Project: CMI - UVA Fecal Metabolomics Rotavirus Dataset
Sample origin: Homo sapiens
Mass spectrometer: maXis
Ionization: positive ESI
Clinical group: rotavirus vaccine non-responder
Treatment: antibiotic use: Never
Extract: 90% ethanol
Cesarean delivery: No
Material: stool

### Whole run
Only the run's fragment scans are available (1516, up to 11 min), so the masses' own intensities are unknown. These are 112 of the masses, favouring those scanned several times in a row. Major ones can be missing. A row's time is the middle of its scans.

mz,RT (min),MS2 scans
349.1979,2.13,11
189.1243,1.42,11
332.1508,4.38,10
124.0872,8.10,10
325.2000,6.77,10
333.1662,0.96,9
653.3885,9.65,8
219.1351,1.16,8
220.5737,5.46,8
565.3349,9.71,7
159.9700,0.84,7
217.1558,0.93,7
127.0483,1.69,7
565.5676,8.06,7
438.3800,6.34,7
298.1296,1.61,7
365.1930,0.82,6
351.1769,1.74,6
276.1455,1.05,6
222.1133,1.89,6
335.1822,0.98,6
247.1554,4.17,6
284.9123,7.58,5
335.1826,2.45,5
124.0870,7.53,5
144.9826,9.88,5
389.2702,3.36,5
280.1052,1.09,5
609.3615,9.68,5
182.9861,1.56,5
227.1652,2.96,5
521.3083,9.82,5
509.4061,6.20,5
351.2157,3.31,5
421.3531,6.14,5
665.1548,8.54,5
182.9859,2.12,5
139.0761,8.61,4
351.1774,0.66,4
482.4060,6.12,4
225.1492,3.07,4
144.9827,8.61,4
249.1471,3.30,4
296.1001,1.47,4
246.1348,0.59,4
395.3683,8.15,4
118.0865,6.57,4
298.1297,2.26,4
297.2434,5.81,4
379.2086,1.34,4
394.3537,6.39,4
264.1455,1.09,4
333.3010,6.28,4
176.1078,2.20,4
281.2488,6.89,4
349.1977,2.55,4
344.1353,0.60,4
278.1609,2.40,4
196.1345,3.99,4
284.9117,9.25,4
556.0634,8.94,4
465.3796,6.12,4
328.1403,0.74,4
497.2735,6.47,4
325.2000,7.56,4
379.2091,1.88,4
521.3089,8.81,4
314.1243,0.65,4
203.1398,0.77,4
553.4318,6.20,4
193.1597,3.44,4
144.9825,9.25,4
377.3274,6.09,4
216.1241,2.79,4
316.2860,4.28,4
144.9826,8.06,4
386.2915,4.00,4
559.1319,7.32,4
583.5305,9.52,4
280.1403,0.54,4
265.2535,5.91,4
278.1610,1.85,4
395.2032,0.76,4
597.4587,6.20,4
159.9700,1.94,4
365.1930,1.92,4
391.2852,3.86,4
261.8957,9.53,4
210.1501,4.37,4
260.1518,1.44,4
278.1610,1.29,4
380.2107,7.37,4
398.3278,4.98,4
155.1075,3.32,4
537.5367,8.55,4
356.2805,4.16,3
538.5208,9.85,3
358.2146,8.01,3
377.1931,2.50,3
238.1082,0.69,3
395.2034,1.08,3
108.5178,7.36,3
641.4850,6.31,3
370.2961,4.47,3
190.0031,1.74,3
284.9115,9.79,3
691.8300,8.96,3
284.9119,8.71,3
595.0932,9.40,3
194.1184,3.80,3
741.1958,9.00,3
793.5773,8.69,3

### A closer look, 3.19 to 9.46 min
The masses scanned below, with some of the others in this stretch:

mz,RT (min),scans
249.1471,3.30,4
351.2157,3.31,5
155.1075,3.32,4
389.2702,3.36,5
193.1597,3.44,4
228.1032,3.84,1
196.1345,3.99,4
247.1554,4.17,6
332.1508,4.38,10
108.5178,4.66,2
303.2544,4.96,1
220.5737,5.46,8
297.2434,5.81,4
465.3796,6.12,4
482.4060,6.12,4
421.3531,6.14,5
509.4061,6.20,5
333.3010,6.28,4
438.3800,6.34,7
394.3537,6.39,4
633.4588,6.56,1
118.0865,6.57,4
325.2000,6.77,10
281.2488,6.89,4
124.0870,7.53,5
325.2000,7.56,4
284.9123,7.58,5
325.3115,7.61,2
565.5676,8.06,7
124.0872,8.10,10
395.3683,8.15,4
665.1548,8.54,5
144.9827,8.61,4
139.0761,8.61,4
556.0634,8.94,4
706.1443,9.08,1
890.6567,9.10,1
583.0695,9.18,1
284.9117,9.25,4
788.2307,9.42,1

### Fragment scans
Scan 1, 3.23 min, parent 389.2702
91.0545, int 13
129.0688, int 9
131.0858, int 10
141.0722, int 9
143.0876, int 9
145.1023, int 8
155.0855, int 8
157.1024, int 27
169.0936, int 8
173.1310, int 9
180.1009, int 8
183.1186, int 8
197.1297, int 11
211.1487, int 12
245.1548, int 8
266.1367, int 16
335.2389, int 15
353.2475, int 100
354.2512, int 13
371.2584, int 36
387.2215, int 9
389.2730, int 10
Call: Composition C24H37O4+; not identified further. Class: Steroids and steroid derivatives.
Annotated peaks:
- 389.2730 = precursor
- 371.2584 = C24H35O3+ (loss of H2O)
- 353.2475 = C24H33O2+ (loss of 2 H2O)
- 335.2389 = C24H31O+ (loss of 3 H2O)
- 245.1548 = C16H21O2+
- 211.1487 = C16H19+
- 183.1186 = C14H15+
- 157.1024 = C12H13+
- 155.0855 = C12H11+
- 145.1023 = C11H13+
- 131.0858 = C10H11+
- 91.0545 = C7H7+
Chance of each structure:
- 7-Ketodeoxycholic acid, CC(CCC(=O)O)C1CCC2C3C(=O)CC4CC(O)CCC4(C)C3CC(O)C12C as [M+H-H2O]+: 0.07
- 3,12-Diketocholanic acid, CC(CCC(=O)O)C1CCC2C3CCC4CC(=O)CCC4(C)C3CC(=O)C12C as [M+H]+: 0.05
- 3beta,7alpha,12alpha-Trihydroxychol-5-en-24-oic Acid, CC(CCC(=O)O)C1CCC2C3C(O)C=C4CC(O)CCC4(C)C3CC(O)C12C as [M+H-H2O]+: 0.04
- CC(CCC(=O)O)C1CCC2C3C(O)C(O)C4CC(O)CCC4(C)C3CC(O)C12C as [M+H-2H2O]+: 0.04
- something else: 0.80

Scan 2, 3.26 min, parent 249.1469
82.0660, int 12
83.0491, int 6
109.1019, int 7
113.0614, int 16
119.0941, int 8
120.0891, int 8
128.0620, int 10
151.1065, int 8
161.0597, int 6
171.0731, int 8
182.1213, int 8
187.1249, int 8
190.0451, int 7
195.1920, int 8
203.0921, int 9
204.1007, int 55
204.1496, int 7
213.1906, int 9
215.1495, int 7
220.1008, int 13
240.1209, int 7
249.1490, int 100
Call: Small ions: 109.1019 C8H13+, 82.0660 C5H8N+.

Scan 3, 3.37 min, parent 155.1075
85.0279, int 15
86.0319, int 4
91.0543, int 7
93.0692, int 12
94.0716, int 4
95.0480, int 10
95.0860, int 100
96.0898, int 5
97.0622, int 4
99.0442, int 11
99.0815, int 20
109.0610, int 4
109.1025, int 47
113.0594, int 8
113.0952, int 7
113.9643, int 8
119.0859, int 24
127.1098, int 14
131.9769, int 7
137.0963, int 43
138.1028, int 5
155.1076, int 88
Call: Composition C9H15O2+; not identified further. Class: Lactones.
Annotated peaks:
- 155.1076 = precursor
- 137.0963 = C9H13O+ (loss of H2O)
- 119.0859 = C9H11+ (loss of 2 H2O)
- 113.0594 = C6H9O2+ (loss of C3H6)
- 109.1025 = C8H13+ (loss of CH2O2)
- 99.0815 = C6H11O+ (loss of C3H4O)
- 99.0442 = C5H7O2+ (loss of C4H8)
- 95.0860 = C7H11+ (loss of C2H4O2)
- 91.0543 = C7H7+
- 85.0279 = C4H5O2+ (loss of C5H10)

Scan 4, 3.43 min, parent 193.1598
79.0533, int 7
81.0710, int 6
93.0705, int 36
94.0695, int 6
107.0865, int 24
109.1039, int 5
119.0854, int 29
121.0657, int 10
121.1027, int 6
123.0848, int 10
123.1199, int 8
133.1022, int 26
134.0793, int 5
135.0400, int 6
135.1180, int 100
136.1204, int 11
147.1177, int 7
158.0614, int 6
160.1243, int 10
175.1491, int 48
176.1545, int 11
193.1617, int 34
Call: Composition C13H21O+; not identified further.
Annotated peaks:
- 193.1617 = precursor
- 175.1491 = C13H19+ (loss of H2O)
- 147.1177 = C11H15+ (loss of C2H6O)
- 135.1180 = C10H15+ (loss of C3H6O)
- 133.1022 = C10H13+ (loss of C3H8O)
- 121.0657 = C8H9O+ (loss of C5H12)
- 119.0854 = C9H11+ (loss of C4H10O)
- 107.0865 = C8H11+ (loss of C5H10O)
- 93.0705 = C7H9+
- 81.0710 = C6H9+

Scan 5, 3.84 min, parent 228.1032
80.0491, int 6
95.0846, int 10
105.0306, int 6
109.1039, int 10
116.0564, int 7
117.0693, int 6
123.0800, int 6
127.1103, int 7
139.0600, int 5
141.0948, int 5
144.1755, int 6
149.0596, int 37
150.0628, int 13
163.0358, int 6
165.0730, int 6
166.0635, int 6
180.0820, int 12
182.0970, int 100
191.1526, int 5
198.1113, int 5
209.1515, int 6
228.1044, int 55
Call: Losses from the precursor: CH2O2 to 182.0970. Candidate ion formulas, none certain: C14H14NO2+ 0.82. If right, neutral C14H13NO2, [M+H]+. If C14H14NO2+: fragments: 182.0970 C13H12N+, 180.0820 C13H10N+, 149.0596 C9H9O2+, 123.0800 C8H11O+, 80.0491 C5H6N+.

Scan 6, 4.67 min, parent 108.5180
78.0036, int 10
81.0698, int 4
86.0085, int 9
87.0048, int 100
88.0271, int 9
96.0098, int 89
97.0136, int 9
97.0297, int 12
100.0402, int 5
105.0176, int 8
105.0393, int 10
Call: No confident match or formula.

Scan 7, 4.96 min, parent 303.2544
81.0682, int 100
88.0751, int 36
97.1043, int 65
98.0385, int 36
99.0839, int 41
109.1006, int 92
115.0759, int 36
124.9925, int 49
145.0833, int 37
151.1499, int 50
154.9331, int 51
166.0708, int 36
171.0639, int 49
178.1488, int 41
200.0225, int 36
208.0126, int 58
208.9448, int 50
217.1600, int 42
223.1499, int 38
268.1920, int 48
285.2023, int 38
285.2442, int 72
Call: Tentative composition C17H35O4+. Much of the strong signal is not assigned to this ion.

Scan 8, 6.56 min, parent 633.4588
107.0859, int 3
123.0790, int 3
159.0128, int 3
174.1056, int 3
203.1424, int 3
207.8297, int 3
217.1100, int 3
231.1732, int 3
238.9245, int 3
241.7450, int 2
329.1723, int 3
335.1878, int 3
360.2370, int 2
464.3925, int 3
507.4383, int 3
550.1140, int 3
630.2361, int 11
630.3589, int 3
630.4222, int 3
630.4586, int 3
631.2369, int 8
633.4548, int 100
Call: Tentative composition C32H66NaO10+. This ion alone may not settle the call.

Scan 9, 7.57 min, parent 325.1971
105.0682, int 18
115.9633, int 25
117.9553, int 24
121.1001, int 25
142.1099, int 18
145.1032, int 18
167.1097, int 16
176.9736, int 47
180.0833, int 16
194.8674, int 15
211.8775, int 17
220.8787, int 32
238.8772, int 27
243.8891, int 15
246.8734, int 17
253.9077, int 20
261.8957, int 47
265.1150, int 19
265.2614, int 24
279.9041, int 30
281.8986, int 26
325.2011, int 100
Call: Unknown.

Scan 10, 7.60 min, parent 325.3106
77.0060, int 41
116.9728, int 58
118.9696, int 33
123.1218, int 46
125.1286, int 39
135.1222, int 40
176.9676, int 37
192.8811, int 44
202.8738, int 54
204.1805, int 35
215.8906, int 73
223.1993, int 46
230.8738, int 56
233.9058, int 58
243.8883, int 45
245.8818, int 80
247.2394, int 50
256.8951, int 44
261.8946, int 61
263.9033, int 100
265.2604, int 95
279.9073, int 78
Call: No annotation.

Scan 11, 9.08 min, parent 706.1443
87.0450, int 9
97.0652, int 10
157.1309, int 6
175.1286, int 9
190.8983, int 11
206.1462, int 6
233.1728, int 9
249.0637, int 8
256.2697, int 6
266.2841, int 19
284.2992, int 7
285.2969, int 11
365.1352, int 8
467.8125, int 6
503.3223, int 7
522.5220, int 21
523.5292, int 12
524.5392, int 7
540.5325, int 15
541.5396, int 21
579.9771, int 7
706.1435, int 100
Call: Small ions: 87.0450 C4H7O2+.

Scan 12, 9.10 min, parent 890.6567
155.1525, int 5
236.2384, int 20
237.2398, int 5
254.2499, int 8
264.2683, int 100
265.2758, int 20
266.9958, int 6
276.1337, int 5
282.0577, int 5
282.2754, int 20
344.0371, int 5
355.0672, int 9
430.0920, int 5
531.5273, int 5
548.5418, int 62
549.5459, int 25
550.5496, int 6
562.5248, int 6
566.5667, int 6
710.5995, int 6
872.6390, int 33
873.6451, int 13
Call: Probably Hex2Cer 36:1;O2, C48H91NO13, as [M+H]+.
Annotated peaks:
- 710.5995 = C42H80NO7+
- 562.5248 = C36H68NO3+
- 548.5418 = C36H70NO2+
- 355.0672 = C15H15O10+
- 264.2683 = C18H34N+
- 254.2499 = C16H32NO+
- 236.2384 = C16H30N+

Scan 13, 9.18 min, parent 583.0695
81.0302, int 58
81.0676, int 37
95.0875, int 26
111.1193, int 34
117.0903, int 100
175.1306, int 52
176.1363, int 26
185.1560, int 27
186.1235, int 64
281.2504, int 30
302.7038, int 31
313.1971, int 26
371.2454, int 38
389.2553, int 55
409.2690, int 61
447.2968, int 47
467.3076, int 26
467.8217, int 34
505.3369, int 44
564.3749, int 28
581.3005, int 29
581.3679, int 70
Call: No confident match or formula.

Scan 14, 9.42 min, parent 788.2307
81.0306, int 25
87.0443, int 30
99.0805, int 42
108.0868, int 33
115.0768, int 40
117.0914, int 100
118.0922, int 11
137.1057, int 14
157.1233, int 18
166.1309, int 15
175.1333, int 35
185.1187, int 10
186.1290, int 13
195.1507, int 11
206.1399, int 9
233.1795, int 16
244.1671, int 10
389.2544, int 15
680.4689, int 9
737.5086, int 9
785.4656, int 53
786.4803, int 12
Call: Small ions: 157.1233 C9H17O2+, 87.0443 C4H7O2+.

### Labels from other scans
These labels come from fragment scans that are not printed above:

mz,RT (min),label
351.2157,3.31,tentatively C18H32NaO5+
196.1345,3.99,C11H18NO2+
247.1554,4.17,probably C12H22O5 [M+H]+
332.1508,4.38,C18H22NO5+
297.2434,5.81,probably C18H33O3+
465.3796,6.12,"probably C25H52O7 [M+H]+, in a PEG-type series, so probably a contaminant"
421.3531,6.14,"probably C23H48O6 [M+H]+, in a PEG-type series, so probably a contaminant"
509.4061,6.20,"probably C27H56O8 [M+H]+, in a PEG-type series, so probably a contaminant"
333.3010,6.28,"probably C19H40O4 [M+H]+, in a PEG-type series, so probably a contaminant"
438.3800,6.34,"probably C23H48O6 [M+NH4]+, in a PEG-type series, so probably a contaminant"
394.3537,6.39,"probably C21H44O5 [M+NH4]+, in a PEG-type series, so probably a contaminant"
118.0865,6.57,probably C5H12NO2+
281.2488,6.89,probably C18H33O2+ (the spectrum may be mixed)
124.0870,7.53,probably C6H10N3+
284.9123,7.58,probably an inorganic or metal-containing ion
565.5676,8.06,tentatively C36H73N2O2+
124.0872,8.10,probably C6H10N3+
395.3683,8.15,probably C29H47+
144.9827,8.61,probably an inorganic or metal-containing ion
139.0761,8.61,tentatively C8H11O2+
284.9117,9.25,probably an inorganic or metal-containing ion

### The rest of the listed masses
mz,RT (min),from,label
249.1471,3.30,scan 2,unknown
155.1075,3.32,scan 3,C9H15O2+
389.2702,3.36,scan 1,C24H37O4+
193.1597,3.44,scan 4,C13H21O+
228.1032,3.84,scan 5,unknown
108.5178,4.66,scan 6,unknown
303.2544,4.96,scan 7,tentatively C17H35O4+ (the spectrum may be mixed)
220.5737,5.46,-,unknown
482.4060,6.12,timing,"probably [M+NH4]+ of the molecule that gives 465.3796 (C25H52O7), in a PEG-type series, so probably a contaminant"
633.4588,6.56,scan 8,tentatively C32H66NaO10+
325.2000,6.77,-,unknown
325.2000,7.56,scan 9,unknown
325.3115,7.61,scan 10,unknown
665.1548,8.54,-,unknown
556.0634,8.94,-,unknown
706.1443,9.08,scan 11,unknown
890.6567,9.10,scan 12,"likely Hex2Cer 36:1;O2, C48H91NO13 [M+H]+"
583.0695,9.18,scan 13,unknown
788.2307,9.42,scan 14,unknown

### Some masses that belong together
- At 6.12 min, 2 masses probably come from one molecule, C25H52O7, in a PEG-type series, so probably a contaminant: 465.3796 [M+H]+ and 482.4060 [M+NH4]+.